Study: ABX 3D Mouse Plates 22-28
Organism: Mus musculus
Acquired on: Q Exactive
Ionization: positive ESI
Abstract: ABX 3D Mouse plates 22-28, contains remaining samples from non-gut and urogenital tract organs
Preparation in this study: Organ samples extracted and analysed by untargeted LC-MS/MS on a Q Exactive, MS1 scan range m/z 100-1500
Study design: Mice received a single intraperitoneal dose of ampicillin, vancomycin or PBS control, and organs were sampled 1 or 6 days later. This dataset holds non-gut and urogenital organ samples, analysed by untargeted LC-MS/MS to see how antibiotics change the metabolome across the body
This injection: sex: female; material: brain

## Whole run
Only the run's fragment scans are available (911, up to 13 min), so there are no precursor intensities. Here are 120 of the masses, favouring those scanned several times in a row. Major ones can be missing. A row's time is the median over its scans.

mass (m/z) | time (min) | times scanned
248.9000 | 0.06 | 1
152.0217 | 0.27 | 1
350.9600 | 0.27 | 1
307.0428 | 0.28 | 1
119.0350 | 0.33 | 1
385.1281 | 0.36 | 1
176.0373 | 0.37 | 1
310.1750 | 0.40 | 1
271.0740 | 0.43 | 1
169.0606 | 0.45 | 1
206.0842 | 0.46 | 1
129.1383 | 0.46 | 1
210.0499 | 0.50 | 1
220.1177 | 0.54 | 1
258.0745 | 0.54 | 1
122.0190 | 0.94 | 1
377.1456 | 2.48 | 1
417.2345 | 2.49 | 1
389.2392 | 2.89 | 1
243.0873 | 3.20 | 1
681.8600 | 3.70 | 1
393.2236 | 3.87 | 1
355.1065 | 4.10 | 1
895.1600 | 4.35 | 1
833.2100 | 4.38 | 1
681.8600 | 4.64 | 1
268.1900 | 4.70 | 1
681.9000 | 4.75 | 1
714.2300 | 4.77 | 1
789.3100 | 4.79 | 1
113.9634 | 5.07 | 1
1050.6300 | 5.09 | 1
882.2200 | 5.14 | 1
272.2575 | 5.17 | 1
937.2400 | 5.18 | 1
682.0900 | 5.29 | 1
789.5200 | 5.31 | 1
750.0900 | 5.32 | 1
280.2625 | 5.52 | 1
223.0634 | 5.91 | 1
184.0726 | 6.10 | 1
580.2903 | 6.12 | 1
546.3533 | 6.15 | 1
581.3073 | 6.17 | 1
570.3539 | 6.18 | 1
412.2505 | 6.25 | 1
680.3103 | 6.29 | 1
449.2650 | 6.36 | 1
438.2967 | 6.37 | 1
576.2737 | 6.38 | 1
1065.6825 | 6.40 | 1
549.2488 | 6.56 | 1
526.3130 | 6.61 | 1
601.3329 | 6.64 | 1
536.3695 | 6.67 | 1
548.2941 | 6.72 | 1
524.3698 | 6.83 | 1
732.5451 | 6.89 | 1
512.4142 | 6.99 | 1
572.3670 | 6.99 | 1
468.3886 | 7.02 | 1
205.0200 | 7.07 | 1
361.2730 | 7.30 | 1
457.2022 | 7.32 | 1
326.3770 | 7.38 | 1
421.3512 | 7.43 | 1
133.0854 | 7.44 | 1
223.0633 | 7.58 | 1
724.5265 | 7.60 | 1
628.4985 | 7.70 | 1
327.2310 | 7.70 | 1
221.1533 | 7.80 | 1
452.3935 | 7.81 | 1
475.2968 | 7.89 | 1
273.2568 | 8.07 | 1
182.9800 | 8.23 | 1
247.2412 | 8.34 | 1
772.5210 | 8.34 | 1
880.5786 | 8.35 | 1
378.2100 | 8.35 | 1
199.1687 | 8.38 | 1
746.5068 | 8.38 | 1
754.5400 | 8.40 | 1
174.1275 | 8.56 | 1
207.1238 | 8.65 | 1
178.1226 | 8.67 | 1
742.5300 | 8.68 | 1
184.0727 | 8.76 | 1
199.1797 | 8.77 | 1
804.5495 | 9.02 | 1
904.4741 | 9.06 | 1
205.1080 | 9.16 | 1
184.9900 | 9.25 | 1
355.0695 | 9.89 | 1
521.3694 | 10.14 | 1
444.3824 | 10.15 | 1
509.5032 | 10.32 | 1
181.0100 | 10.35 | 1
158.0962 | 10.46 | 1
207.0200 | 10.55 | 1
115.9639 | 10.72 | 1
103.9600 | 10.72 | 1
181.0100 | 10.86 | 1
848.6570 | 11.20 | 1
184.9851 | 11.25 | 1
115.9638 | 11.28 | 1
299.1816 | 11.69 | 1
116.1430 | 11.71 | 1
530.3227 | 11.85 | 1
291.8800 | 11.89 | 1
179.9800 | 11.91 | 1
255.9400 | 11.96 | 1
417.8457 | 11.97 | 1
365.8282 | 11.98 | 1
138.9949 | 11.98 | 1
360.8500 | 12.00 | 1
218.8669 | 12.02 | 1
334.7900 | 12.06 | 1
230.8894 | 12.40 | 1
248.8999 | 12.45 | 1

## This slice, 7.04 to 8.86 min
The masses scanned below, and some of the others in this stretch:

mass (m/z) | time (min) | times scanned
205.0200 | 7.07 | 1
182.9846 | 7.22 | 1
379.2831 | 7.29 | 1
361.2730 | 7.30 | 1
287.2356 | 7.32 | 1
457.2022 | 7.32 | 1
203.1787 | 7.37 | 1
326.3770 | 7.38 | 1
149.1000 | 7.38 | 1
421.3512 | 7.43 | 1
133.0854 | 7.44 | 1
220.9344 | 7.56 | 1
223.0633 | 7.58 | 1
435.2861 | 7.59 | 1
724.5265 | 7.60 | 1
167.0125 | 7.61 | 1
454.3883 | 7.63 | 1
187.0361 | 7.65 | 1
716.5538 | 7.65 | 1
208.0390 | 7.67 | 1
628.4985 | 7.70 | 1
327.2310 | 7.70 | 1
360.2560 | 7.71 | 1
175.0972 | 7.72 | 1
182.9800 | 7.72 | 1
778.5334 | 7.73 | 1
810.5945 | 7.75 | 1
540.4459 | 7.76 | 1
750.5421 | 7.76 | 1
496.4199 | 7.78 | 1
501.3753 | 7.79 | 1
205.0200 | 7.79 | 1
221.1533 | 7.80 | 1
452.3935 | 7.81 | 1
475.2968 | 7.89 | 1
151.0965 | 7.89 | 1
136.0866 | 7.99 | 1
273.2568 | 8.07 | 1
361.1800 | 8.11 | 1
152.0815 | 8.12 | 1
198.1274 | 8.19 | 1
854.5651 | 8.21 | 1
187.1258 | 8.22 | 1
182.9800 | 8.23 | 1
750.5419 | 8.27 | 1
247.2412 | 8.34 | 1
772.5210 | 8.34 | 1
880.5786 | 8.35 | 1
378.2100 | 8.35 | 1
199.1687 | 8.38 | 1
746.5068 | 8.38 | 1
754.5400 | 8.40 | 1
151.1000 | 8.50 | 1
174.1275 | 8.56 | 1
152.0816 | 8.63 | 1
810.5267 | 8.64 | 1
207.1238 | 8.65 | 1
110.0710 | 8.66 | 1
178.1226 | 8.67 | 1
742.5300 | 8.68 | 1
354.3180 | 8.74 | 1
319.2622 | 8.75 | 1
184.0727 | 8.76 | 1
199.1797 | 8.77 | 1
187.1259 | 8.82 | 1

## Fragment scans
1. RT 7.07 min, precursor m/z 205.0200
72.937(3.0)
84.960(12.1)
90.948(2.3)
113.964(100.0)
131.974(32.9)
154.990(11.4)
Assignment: Likely inorganic or metal-containing ion. Confidence 0.80.

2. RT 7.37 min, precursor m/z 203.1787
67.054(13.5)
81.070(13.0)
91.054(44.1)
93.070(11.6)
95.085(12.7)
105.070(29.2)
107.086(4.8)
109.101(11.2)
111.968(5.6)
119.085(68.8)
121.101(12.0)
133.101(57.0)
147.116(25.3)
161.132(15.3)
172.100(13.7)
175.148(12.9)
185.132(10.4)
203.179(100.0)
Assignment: Composition C15H23+; not identified further. Confidence 1.00.
Peak formulas, by exact mass:
  67.054 C5H7+ (C10H16 lost)
  81.070 C6H9+ (C9H14 lost)
  91.054 C7H7+ (C8H16 lost)
  93.070 C7H9+ (C8H14 lost)
  95.085 C7H11+ (C8H12 lost)
  105.070 C8H9+ (C7H14 lost)
  107.086 C8H11+ (C7H12 lost)
  109.101 C8H13+ (C7H10 lost)
  119.085 C9H11+ (C6H12 lost)
  121.101 C9H13+ (C6H10 lost)
  133.101 C10H13+ (C5H10 lost)
  147.116 C11H15+ (C4H8 lost)
  161.132 C12H17+ (C3H6 lost)
  175.148 C13H19+ (C2H4 lost)
  203.179 C15H23+ precursor

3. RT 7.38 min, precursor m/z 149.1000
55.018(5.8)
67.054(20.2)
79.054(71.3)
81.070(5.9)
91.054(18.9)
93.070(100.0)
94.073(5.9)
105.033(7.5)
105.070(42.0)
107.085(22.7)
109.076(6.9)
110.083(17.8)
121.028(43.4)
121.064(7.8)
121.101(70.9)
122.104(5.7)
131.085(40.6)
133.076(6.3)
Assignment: No formula scored well. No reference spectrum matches.

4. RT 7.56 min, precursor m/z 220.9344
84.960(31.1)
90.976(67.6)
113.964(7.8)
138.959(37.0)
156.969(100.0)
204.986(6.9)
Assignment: Likely inorganic or metal-containing ion. Confidence 0.80.

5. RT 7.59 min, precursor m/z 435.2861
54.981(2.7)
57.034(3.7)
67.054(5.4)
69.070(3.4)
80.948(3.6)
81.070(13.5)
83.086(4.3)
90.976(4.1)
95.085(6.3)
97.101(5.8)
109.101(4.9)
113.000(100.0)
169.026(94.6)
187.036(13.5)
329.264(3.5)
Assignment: Ion C22H44O6P+, likely [M+H]+ of C22H43O6P; structure open. Confidence 0.98.
Peak formulas, by exact mass:
  67.054 C5H7+
  81.070 C6H9+
  83.086 C6H11+
  95.085 C7H11+
  97.101 C7H13+
  109.101 C8H13+
  113.000 CH6O4P+
  169.026 C4H10O5P+
  187.036 C4H12O6P+
Structure candidates for C22H43O6P [M+H]+, most likely first:
  CCCCCCCCC=CCCCCCCC=COCC(O)COP(=O)(O)OC (in silico) 0.15
  something else 0.85

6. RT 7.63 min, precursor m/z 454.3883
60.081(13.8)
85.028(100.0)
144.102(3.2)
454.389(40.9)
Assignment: Composition C27H52NO4+; not identified further. Confidence 1.00.
Peak formulas, by exact mass:
  60.081 C3H10N+
  85.028 C4H5O2+
  454.389 C27H52NO4+ precursor

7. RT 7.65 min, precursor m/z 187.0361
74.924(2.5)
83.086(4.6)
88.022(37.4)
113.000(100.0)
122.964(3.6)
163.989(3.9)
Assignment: Composition C4H12O6P+; not identified further. This ion alone may not settle the call. Confidence 0.97.
Peak formulas, by exact mass:
  113.000 CH6O4P+ (C3H6O2 lost)

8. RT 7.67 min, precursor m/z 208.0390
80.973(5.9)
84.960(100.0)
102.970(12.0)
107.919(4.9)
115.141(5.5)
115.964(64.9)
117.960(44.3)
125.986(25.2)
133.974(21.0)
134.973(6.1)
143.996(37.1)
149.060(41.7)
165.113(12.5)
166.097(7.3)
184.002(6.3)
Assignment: Likely inorganic or metal-containing ion. Confidence 0.80.

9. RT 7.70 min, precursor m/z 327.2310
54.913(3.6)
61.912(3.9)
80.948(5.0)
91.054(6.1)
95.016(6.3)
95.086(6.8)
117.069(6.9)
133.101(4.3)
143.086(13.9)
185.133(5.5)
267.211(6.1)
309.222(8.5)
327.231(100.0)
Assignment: Composition C22H31O2+; not identified further. Confidence 0.99.
Peak formulas, by exact mass:
  91.054 C7H7+
  95.086 C7H11+
  117.069 C9H9+
  133.101 C10H13+ (C12H18O2 lost)
  143.086 C11H11+ (C11H20O2 lost)
  185.133 C14H17+ (C8H14O2 lost)
  267.211 C20H27+ (C2H4O2 lost)
  309.222 C22H29O+ (H2O lost)
  327.231 C22H31O2+ precursor

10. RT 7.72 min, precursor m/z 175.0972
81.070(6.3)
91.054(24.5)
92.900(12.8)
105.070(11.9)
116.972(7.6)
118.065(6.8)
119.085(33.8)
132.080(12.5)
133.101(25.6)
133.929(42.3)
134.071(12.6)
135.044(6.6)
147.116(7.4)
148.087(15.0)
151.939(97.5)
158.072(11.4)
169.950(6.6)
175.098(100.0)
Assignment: Tentative composition C9H11N4+. This spectrum alone may not be enough to confirm it.

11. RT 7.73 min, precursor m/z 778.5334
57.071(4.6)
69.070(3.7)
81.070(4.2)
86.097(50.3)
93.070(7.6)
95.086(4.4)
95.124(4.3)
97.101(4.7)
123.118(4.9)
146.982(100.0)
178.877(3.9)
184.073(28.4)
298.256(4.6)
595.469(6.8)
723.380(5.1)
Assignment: Ion C42H78NNaO8P+, likely [M+Na]+ of C42H78NO8P; structure open. Confidence 0.92.
Peak formulas, by exact mass:
  57.071 C4H9+
  81.070 C6H9+
  86.097 C5H12N+
  93.070 C7H9+
  95.086 C7H11+
  97.101 C7H13+
  146.982 C2H5NaO4P+

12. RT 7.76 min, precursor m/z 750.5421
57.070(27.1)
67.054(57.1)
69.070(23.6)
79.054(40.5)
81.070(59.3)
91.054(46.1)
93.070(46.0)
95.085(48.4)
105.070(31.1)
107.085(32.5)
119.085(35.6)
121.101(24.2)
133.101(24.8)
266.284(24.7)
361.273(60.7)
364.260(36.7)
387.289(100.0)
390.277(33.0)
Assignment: [M+H]+ of C43H76NO7P. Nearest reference: PE O-38:6; the fit is partial. Only the total of carbons and double bonds is known.
Peak formulas, by exact mass:
  67.054 C5H7+
  79.054 C6H7+
  81.070 C6H9+
  91.054 C7H7+
  93.070 C7H9+
  95.085 C7H11+
  105.070 C8H9+
  107.085 C8H11+
  119.085 C9H11+
  121.101 C9H13+
  133.101 C10H13+
  361.273 C23H37O3+
  364.260 C18H39NO4P+
  387.289 C25H39O3+
  390.277 C20H41NO4P+

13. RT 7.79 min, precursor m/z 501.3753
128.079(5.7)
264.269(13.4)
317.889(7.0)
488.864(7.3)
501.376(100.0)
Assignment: Tentative composition C26H54NaO7+. This ion alone may not settle the call.

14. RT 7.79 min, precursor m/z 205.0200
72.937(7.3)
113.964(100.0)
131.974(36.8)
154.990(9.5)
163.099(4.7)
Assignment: Likely inorganic or metal-containing ion. Confidence 0.80.

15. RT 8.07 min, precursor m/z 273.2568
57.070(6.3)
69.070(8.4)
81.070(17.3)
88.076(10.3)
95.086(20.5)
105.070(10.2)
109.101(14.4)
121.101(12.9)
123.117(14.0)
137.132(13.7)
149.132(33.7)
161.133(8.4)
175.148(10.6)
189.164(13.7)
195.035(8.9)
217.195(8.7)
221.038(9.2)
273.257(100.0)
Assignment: Composition C20H33+; not identified further. Confidence 1.00.
Peak formulas, by exact mass:
  57.070 C4H9+
  69.070 C5H9+
  81.070 C6H9+ (C14H24 lost)
  95.086 C7H11+ (C13H22 lost)
  105.070 C8H9+ (C12H24 lost)
  109.101 C8H13+ (C12H20 lost)
  121.101 C9H13+ (C11H20 lost)
  123.117 C9H15+ (C11H18 lost)
  137.132 C10H17+ (C10H16 lost)
  149.132 C11H17+ (C9H16 lost)
  161.133 C12H17+ (C8H16 lost)
  175.148 C13H19+ (C7H14 lost)
  189.164 C14H21+ (C6H12 lost)
  217.195 C16H25+ (C4H8 lost)
  273.257 C20H33+ precursor

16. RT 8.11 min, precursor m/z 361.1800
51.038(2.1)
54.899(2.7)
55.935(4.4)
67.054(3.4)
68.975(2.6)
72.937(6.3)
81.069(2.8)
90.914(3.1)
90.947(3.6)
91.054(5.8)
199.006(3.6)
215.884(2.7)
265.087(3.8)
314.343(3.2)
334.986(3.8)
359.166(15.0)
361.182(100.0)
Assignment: Tentative composition C19H30NaO3S+. This ion alone may not settle the call.

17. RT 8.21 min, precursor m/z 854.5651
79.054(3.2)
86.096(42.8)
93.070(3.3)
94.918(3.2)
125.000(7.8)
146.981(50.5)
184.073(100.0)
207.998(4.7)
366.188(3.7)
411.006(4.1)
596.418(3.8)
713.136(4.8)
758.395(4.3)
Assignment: Lipid PC 42:10 (C50H80NO8P, [M+H]+); chains and positions are not fixed. Confidence 0.93.
Peak formulas, by exact mass:
  86.096 C5H12N+
  125.000 C2H6O4P+
  184.073 C5H15NO4P+

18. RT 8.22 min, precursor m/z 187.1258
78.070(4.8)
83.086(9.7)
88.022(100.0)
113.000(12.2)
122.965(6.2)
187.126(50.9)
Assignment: Ion C9H19N2S+, likely [M+H]+ of C9H18N2S; structure open. Confidence 0.92.
Peak formulas, by exact mass:
  83.086 C6H11+ (C3H8N2S lost)
  88.022 C3H6NS+ (C6H13N lost)
  187.126 C9H19N2S+ precursor
Structure candidates for C9H18N2S [M+H]+, most likely first:
  N,4-diethyl-4-methyl-1,3-thiazinan-2-imine, CCN=C1NC(C)(CC)CCS1 0.04
  3-butyl-2,3,6,7-tetrahydro-1,4-thiazepin-5-amine, CCCCC1CSCCC(N)=N1 0.04
  CSCC(N)=NC1CCCCC1 (in silico) 0.03
  something else 0.89

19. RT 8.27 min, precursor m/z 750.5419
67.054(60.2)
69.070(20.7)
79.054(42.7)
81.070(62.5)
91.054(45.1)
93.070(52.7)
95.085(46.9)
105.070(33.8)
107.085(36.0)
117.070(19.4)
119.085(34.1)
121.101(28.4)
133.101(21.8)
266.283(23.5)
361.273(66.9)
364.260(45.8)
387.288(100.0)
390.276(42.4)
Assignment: C43H76NO7P, [M+H]+: PE O-38:6 or an isomer (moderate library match).
Peak formulas, by exact mass:
  67.054 C5H7+
  79.054 C6H7+
  81.070 C6H9+
  91.054 C7H7+
  93.070 C7H9+
  95.085 C7H11+
  105.070 C8H9+
  107.085 C8H11+
  117.070 C9H9+
  119.085 C9H11+
  121.101 C9H13+
  133.101 C10H13+
  361.273 C23H37O3+
  364.260 C18H39NO4P+
  387.288 C25H39O3+
  390.276 C20H41NO4P+

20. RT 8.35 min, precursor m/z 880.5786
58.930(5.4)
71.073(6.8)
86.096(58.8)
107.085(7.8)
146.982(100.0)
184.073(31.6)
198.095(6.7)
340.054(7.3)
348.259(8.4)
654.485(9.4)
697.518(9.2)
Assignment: Likely the lipid PC 42:8 (C50H84NO8P, [M+Na]+). Confidence 0.76.
Peak formulas, by exact mass:
  86.096 C5H12N+
  107.085 C8H11+
  146.982 C2H5NaO4P+

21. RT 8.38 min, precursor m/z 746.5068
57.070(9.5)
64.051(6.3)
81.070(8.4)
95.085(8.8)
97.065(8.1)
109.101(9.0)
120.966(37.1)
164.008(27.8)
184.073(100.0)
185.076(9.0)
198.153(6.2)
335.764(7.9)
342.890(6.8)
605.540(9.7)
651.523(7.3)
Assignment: Level 4: C43H73NO7P+.
Peak formulas, by exact mass:
  57.070 C4H9+
  81.070 C6H9+
  95.085 C7H11+
  97.065 C6H9O+
  109.101 C8H13+
  184.073 C5H15NO4P+

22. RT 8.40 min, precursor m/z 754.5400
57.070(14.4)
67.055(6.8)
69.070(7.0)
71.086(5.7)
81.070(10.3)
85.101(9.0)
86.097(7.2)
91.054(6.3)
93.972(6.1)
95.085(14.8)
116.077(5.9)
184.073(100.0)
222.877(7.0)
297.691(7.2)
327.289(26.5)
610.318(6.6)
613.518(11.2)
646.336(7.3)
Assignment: Formula only (level 4): ion C42H77NO8P+; adduct uncertain.
Peak formulas, by exact mass:
  57.070 C4H9+
  67.055 C5H7+
  69.070 C5H9+
  71.086 C5H11+
  81.070 C6H9+
  85.101 C6H13+
  86.097 C5H12N+
  91.054 C7H7+
  95.085 C7H11+
  184.073 C5H15NO4P+
  327.289 C20H39O3+
  613.518 C40H69O4+ (C2H8NO4P lost)

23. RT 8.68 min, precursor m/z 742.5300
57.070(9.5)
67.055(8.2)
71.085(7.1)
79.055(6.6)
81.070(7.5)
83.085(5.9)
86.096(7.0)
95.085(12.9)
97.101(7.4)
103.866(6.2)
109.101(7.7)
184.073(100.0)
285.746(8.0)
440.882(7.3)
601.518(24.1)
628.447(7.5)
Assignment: Small ions: 109.101 C8H13+, 97.101 C7H13+, 95.085 C7H11+, 86.096 C5H12N+, 83.085 C6H11+, 81.070 C6H9+, 71.085 C5H11+, 67.055 C5H7+, 57.070 C4H9+. No formula scored well. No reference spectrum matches.

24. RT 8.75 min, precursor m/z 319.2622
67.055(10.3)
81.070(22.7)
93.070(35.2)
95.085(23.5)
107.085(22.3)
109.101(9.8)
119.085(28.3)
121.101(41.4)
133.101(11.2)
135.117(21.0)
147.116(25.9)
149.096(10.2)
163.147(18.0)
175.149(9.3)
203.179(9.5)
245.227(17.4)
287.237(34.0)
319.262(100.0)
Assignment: Composition C21H35O2+; not identified further. Confidence 1.00.
Peak formulas, by exact mass:
  67.055 C5H7+
  81.070 C6H9+
  93.070 C7H9+
  95.085 C7H11+
  107.085 C8H11+
  109.101 C8H13+
  119.085 C9H11+
  121.101 C9H13+ (C12H22O2 lost)
  133.101 C10H13+ (C11H22O2 lost)
  135.117 C10H15+ (C11H20O2 lost)
  147.116 C11H15+ (C10H20O2 lost)
  149.096 C10H13O+ (C11H22O lost)
  163.147 C12H19+ (C9H16O2 lost)
  203.179 C15H23+ (C6H12O2 lost)
  245.227 C18H29+ (C3H6O2 lost)
  287.237 C20H31O+ (CH4O lost)
  319.262 C21H35O2+ precursor

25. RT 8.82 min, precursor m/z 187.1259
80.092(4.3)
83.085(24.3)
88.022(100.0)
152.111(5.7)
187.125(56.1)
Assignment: Ion C9H19N2S+, likely [M+H]+ of C9H18N2S; structure open. Confidence 0.92.
Peak formulas, by exact mass:
  83.085 C6H11+ (C3H8N2S lost)
  88.022 C3H6NS+ (C6H13N lost)
  187.125 C9H19N2S+ precursor
Structure candidates for C9H18N2S [M+H]+, most likely first:
  3-cyclohexyl-1,1-dimethylthiourea, CN(C)C(=S)NC1CCCCC1 0.23
  N,4-diethyl-4-methyl-1,3-thiazinan-2-imine, CCN=C1NC(C)(CC)CCS1 0.04
  something else 0.73

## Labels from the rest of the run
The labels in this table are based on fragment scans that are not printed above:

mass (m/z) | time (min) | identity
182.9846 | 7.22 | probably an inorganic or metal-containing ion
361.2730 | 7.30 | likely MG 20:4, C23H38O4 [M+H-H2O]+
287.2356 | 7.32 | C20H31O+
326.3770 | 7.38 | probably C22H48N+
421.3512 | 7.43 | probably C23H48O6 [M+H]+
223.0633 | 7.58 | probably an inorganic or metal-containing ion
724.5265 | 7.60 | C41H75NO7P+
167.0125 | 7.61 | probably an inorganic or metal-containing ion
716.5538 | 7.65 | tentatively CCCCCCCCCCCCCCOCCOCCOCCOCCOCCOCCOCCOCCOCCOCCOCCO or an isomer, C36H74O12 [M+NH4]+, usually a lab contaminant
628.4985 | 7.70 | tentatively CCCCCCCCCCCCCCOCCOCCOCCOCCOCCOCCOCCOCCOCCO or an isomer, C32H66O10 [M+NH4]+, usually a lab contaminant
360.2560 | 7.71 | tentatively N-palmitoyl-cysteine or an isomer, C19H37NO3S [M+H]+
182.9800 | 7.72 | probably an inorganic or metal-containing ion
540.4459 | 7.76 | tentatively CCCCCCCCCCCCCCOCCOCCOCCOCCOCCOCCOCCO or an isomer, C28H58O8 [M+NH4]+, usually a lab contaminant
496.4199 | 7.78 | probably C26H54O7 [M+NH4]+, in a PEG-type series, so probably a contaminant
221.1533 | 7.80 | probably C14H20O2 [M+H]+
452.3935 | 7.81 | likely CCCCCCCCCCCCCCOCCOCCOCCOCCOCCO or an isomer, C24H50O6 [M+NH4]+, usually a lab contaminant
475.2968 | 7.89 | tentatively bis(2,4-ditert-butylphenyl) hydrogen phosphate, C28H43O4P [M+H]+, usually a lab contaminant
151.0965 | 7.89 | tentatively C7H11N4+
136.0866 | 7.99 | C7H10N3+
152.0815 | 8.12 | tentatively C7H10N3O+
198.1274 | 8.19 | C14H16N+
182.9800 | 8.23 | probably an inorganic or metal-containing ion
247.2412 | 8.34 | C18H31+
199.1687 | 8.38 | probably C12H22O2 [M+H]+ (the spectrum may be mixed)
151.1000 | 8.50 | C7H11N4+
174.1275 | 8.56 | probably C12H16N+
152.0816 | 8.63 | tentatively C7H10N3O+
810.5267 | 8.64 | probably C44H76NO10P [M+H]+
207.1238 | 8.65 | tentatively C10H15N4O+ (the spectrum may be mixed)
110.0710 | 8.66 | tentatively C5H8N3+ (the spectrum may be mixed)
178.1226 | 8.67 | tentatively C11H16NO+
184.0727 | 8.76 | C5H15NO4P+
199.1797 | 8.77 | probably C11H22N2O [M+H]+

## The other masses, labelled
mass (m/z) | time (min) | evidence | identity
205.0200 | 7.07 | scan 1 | probably an inorganic or metal-containing ion
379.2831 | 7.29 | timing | probably [M+H]+ of the molecule that gives 361.2730 (likely MG 20:4)
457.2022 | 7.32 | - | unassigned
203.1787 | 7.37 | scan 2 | C15H23+
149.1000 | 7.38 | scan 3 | unassigned
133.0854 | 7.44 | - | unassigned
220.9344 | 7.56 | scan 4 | probably an inorganic or metal-containing ion
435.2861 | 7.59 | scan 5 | probably C22H43O6P [M+H]+
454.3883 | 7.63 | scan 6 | C27H52NO4+
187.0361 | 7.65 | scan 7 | probably C4H12O6P+
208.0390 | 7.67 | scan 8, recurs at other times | probably an inorganic or metal-containing ion (perhaps background, or a peak's tail)
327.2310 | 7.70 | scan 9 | C22H31O2+
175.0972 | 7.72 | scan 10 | tentatively C9H11N4+
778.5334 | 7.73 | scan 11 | probably C42H78NO8P [M+Na]+
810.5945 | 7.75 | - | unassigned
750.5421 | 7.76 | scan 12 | tentatively PE O-38:6 or an isomer, C43H76NO7P [M+H]+
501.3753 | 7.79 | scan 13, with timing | probably [M+Na]+ of the molecule that gives 496.4199 (C26H54O7), in a PEG-type series, so probably a contaminant
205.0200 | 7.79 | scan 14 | probably an inorganic or metal-containing ion
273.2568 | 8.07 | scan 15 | C20H33+
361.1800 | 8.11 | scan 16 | tentatively C19H30NaO3S+
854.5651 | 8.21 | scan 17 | PC 42:10, C50H80NO8P [M+H]+
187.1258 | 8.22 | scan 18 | probably C9H18N2S [M+H]+
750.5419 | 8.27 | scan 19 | tentatively PE O-38:6 or an isomer, C43H76NO7P [M+H]+
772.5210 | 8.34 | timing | probably [M+Na]+ of the molecule that gives 750.5419 (tentatively PE O-38:6 or an isomer)
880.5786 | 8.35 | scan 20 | likely PC 42:8, C50H84NO8P [M+Na]+
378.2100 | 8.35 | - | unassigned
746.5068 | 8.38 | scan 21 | C43H73NO7P+
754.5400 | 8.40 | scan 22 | C42H77NO8P+
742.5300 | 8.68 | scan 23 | unassigned
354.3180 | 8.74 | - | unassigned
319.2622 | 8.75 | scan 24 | C21H35O2+
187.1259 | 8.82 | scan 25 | probably C9H18N2S [M+H]+

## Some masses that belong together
- At 7.30 min, 2 masses probably come from one molecule, likely MG 20:4 (C23H38O4): 361.2730 [M+H-H2O]+ and 379.2831 [M+H]+.
- At 7.78 min, 2 masses probably come from one molecule, C26H54O7, in a PEG-type series, so probably a contaminant: 496.4199 [M+NH4]+ and 501.3753 [M+Na]+.
- At 8.27 min, 2 masses probably come from one molecule, tentatively PE O-38:6 or an isomer (C43H76NO7P): 750.5419 [M+H]+ and 772.5210 [M+Na]+.